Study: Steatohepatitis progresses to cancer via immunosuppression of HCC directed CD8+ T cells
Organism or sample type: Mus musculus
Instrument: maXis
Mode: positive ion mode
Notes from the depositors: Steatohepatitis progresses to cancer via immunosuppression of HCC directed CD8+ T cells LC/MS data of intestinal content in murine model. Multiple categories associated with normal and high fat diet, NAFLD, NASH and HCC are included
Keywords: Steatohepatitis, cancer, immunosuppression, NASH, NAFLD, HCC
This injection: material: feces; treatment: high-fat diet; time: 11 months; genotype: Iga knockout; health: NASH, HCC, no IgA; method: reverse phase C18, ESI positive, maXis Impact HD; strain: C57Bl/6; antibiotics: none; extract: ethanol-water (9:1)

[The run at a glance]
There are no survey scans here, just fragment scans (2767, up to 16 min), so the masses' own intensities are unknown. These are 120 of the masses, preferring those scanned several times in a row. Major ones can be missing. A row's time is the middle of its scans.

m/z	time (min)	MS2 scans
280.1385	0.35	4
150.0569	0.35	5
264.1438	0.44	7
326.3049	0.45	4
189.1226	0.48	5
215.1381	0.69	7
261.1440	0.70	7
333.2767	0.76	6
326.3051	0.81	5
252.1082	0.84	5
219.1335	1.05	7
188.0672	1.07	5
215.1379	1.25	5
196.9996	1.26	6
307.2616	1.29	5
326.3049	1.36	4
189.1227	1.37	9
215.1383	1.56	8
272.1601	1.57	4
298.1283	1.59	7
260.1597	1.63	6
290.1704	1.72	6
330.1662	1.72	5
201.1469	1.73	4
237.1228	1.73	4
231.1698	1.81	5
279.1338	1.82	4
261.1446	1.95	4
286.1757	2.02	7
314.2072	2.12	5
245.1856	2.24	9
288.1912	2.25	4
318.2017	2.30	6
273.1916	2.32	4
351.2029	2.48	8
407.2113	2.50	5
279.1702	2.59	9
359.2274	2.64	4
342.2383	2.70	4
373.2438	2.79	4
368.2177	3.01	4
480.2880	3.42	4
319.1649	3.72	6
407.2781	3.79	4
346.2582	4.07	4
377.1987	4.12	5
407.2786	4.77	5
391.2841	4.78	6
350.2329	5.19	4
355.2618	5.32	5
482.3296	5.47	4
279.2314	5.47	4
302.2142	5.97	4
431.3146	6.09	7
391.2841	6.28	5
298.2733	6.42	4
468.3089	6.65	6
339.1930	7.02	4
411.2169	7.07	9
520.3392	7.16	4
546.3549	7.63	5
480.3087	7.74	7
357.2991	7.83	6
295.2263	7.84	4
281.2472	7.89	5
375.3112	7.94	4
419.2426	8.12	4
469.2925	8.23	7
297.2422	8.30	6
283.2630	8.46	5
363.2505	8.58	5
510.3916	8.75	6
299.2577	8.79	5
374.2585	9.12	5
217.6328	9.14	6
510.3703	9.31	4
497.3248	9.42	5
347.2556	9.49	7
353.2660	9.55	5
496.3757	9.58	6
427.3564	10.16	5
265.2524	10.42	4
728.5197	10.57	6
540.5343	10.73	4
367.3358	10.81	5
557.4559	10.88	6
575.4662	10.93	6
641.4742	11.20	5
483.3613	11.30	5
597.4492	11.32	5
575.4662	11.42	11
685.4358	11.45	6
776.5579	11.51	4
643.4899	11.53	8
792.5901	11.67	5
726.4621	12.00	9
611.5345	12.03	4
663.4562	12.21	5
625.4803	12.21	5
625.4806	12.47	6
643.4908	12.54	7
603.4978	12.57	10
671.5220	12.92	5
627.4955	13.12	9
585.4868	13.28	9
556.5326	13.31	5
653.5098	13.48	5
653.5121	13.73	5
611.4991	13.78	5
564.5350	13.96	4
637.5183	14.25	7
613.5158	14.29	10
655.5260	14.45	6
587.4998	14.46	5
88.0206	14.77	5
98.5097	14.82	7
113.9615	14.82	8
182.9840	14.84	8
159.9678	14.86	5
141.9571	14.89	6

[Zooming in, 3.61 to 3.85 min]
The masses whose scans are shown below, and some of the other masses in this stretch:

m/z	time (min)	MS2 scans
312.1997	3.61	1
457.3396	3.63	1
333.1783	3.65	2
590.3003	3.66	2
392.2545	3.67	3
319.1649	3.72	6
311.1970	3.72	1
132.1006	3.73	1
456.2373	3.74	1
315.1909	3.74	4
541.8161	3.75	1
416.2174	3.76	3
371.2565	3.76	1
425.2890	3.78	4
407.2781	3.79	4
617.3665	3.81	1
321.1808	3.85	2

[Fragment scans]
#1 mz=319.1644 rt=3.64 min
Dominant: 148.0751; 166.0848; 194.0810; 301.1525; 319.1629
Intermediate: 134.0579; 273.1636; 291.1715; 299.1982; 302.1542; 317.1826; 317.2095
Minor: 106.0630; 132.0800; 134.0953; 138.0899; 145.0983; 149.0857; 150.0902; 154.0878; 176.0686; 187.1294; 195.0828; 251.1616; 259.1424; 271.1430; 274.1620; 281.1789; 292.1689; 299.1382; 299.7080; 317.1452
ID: Ion C17H23N2O4+, likely [M+H]+ of C17H22N2O4; structure open.
Peaks:
- 132.0800 C9H10N+ loss of C8H13NO4
- 134.0579 C8H8NO+ loss of C9H15NO3
- 134.0953 C9H12N+ loss of C8H11NO4
- 138.0899 C8H12NO+ loss of C9H11NO3
- 148.0751 C9H10NO+ loss of C8H13NO3
- 150.0902 C9H12NO+ loss of C8H11NO3
- 166.0848 C9H12NO2+ loss of C8H11NO2
- 176.0686 C10H10NO2+ loss of C7H13NO2
- 194.0810 C10H12NO3+ loss of C7H11NO
- 251.1616 C15H23O3+ loss of C2N2O
- 259.1424 C15H19N2O2+ loss of C2H4O2
- 271.1430 C16H19N2O2+ loss of CH4O2
- 301.1525 C17H21N2O3+ loss of H2O
- 319.1629 C17H23N2O4+ precursor

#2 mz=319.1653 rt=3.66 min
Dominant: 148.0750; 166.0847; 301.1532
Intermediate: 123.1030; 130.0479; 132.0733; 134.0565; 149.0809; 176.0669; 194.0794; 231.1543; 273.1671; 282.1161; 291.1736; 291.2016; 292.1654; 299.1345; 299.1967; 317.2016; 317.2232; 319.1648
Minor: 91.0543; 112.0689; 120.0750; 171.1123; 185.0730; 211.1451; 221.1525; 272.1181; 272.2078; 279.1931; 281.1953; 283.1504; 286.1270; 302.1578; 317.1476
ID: Ion C17H23N2O4+, likely [M+H]+ of C17H22N2O4; structure open.
Peaks:
- 91.0543 C7H7+
- 130.0479 C5H8NO3+ loss of C12H15NO
- 148.0750 C9H10NO+ loss of C8H13NO3
- 166.0847 C9H12NO2+ loss of C8H11NO2
- 171.1123 C8H15N2O2+ loss of C9H8O2
- 194.0794 C10H12NO3+ loss of C7H11NO
- 221.1525 C14H21O2+ loss of C3H2N2O2
- 301.1532 C17H21N2O3+ loss of H2O
- 319.1648 C17H23N2O4+ precursor

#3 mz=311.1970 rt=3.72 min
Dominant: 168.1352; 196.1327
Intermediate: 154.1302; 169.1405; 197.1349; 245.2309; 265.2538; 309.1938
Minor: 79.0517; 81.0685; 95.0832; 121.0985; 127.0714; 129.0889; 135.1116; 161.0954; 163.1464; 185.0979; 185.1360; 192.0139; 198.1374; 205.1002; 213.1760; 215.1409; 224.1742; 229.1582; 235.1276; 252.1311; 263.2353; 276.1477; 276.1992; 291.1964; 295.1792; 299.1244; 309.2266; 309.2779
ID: Best ion formula, uncertain: C16H27N2O4+.

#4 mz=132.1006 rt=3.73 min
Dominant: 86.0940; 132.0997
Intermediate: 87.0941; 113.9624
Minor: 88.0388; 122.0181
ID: The ion is C6H14NO2+.

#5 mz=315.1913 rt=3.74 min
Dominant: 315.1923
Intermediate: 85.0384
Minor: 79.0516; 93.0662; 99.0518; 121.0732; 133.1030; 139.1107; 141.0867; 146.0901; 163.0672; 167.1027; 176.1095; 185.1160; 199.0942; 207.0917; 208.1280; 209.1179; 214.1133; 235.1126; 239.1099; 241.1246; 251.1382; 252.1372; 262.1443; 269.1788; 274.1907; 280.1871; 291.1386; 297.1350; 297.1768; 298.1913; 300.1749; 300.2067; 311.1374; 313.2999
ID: Ranked ion formulas (unconfirmed): C15H27N2O5+, score 0.64. The first would be C15H26N2O5 as [M+H]+. Assuming C15H27N2O5+: assigned ions: 297.1768 C15H25N2O4+, 251.1382 C13H19N2O3+, 199.0942 C10H15O4+, 185.1160 C10H17O3+, 167.1027 C5H15N2O4+, 139.1107 C9H15O+, 93.0662 C2H9N2O2+, 85.0384 C3H5N2O+.

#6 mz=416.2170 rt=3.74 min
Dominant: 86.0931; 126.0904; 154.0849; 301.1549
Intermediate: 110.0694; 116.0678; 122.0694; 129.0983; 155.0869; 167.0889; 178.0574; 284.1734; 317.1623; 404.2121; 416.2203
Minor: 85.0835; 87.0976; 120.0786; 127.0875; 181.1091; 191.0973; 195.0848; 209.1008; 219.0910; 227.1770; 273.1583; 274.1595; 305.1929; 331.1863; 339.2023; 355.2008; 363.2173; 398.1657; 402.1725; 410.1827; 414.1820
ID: Best ion formula, uncertain: C22H30N3O5+. A better scan would help confirm this.
Peaks:
- 110.0694 C5H8N3+
- 122.0694 C6H8N3+
- 126.0904 C7H12NO+
- 154.0849 C8H12NO2+
- 219.0910 C15H11N2+
- 227.1770 C17H23+ loss of C5H7N3O5
- 273.1583 C16H21N2O2+ loss of C6H9NO3
- 284.1734 C17H22N3O+ loss of C5H8O4
- 317.1623 C21H21N2O+
- 355.2008 C21H27N2O3+ loss of CH3NO2
- 416.2203 C22H30N3O5+ precursor

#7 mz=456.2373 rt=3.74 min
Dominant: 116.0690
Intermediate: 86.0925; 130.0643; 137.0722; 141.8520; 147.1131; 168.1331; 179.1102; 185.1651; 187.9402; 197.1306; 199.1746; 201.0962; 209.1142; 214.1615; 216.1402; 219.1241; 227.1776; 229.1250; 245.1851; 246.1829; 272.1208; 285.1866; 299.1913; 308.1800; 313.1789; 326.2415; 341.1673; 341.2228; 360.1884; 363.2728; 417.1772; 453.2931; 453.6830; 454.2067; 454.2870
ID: Best ion formula, uncertain: C26H34NO6+.

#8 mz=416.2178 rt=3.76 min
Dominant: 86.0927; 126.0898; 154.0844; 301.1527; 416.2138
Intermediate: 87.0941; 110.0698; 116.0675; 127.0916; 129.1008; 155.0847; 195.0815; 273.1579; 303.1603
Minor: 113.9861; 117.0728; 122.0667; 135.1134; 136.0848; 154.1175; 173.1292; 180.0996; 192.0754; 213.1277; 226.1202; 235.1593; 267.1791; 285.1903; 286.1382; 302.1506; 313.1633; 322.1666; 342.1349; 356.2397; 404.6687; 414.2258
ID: Best ion formula, uncertain: C22H30N3O5+.
Peaks:
- 110.0698 C5H8N3+
- 126.0898 C7H12NO+
- 129.1008 C6H13N2O+
- 136.0848 C7H10N3+
- 154.0844 C8H12NO2+
- 155.0847 C12H11+
- 180.0996 C10H14NO2+
- 192.0754 C9H10N3O2+
- 213.1277 C15H17O+
- 226.1202 C15H16NO+ loss of C7H14N2O4
- 273.1579 C16H21N2O2+ loss of C6H9NO3
- 286.1382 C12H20N3O5+ loss of C10H10
- 301.1527 C17H21N2O3+ loss of C5H9NO2
- 302.1506 C21H20NO+
- 303.1603 C21H21NO+•
- 416.2138 C22H30N3O5+ precursor

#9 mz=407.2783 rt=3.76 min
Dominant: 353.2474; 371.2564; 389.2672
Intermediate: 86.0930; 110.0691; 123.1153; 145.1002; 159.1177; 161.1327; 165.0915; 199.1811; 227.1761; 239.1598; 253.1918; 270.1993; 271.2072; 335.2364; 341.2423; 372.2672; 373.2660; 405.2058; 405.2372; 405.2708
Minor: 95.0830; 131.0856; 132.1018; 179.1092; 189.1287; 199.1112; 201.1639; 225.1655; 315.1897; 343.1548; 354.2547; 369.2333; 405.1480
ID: The ion is C24H39O5+.
Peaks:
- 123.1153 C9H15+
- 131.0856 C10H11+
- 145.1002 C11H13+
- 161.1327 C12H17+
- 199.1112 C14H15O+
- 201.1639 C15H21+
- 335.2364 C24H31O+
- 353.2474 C24H33O2+ loss of 3 H2O
- 371.2564 C24H35O3+ loss of 2 H2O
- 389.2672 C24H37O4+ loss of H2O

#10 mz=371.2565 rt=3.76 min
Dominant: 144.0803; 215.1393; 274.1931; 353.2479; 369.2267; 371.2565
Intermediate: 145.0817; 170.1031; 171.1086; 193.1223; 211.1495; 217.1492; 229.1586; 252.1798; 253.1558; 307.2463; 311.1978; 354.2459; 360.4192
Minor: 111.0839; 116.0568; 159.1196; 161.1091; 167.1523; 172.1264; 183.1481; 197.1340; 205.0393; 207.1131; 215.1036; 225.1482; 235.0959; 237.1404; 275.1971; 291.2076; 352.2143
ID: The ion is C24H35O3+. A better scan would help confirm this.

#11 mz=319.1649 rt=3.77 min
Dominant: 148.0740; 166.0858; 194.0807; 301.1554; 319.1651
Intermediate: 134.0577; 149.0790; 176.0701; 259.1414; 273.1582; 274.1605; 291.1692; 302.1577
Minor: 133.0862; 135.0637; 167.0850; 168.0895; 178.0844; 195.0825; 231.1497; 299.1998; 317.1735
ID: Ion C17H23N2O4+, likely [M+H]+ of C17H22N2O4; structure open.
Peaks:
- 148.0740 C9H10NO+ loss of C8H13NO3
- 166.0858 C9H12NO2+ loss of C8H11NO2
- 167.0850 C13H11+ loss of C4H12N2O4
- 176.0701 C10H10NO2+ loss of C7H13NO2
- 178.0844 C10H12NO2+ loss of C7H11NO2
- 194.0807 C10H12NO3+ loss of C7H11NO
- 259.1414 C15H19N2O2+ loss of C2H4O2
- 273.1582 C16H21N2O2+ loss of CH2O2
- 291.1692 C16H23N2O3+ loss of CO
- 319.1651 C17H23N2O4+ precursor

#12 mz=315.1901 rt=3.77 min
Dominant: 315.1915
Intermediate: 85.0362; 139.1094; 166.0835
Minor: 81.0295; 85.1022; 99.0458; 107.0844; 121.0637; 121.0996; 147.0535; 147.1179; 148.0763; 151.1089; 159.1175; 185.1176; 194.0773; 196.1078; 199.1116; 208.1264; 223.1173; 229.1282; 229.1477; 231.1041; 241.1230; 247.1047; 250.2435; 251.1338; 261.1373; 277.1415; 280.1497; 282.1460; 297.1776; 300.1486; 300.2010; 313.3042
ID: Neutral losses: H2O to 297.1776. Fragments with one fitting formula: 107.0844 C8H11+.

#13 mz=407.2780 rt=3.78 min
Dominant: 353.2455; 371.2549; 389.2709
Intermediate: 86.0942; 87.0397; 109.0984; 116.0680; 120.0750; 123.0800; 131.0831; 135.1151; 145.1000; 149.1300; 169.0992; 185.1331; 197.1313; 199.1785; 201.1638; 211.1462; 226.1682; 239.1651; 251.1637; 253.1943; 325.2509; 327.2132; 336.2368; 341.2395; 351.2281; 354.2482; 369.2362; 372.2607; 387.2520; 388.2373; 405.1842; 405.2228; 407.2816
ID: The ion is C24H39O5+.

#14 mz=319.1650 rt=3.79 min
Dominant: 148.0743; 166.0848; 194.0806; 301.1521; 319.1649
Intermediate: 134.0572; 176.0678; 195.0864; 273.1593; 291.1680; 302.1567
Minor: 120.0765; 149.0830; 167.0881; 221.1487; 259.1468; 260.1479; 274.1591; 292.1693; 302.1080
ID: Ion C17H23N2O4+, likely [M+H]+ of C17H22N2O4; structure open.
Peaks:
- 148.0743 C9H10NO+ loss of C8H13NO3
- 166.0848 C9H12NO2+ loss of C8H11NO2
- 194.0806 C10H12NO3+ loss of C7H11NO
- 273.1593 C16H21N2O2+ loss of CH2O2
- 291.1680 C16H23N2O3+ loss of CO
- 301.1521 C17H21N2O3+ loss of H2O
- 319.1649 C17H23N2O4+ precursor

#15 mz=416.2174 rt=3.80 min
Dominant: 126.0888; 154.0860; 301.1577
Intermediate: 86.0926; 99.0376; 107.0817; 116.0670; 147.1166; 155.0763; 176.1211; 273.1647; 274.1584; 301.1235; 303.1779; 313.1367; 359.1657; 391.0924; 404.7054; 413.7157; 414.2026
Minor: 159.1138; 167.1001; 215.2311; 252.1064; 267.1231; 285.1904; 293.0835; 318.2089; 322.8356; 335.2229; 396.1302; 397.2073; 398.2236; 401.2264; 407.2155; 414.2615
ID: Ion C22H30N3O5+, likely [M+H]+ of C22H29N3O5; structure open. A better scan would help confirm this.
Peaks:
- 107.0817 C3H11N2O2+
- 147.1166 C11H15+
- 154.0860 C8H12NO2+
- 274.1584 C20H20N+
- 301.1577 C20H19N3+•

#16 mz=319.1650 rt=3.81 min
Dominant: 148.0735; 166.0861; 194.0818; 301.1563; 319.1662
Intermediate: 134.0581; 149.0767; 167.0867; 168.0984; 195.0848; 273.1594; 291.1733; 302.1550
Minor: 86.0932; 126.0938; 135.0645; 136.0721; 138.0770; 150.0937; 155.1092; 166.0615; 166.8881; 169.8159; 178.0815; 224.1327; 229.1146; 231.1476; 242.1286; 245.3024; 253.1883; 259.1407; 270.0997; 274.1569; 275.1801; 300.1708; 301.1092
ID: The ion is C17H23N2O4+. A better scan would help confirm this.

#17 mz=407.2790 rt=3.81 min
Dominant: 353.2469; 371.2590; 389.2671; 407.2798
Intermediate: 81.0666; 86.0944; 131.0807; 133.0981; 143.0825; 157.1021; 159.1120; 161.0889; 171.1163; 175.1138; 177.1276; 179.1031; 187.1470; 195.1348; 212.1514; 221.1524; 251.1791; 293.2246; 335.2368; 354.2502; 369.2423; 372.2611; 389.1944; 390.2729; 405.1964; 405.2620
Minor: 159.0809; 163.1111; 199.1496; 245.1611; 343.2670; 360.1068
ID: The ion is C24H39O5+.

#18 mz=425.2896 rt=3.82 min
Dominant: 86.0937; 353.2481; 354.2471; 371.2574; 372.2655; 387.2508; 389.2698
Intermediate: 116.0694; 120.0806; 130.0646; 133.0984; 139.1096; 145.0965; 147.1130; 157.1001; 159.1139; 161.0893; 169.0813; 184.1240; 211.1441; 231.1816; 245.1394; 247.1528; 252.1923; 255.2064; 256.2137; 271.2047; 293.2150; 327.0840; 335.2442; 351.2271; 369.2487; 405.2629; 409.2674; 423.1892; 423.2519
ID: Neutral losses: 3 H2O to 371.2574. Fragments with one fitting formula: 157.1001 C12H13+, 130.0646 C9H8N+, 120.0806 C8H10N+, 116.0694 C5H10NO2+. Often a marker: 130.0646 (indole methylene), 120.0806 (phenylalanine immonium); isomers are possible.

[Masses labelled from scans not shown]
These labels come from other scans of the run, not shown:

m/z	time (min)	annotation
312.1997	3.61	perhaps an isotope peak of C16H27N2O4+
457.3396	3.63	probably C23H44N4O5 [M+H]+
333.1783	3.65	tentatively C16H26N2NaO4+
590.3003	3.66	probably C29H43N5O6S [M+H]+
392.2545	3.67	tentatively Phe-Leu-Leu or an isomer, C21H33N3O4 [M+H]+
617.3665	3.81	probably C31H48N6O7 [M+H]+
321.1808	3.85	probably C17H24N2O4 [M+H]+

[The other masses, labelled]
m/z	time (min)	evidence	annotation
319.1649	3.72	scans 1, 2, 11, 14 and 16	probably C17H22N2O4 [M+H]+
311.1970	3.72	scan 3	tentatively C16H27N2O4+
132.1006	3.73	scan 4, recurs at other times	probably C6H14NO2+ (perhaps background, or a peak's tail)
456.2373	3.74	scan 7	tentatively C26H34NO6+
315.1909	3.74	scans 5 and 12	not assigned
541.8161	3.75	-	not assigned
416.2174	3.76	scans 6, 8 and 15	probably C22H29N3O5 [M+H]+
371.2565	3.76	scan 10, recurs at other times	probably C24H35O3+ (perhaps background, or a peak's tail)
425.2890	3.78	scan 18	not assigned
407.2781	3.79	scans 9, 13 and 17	C24H39O5+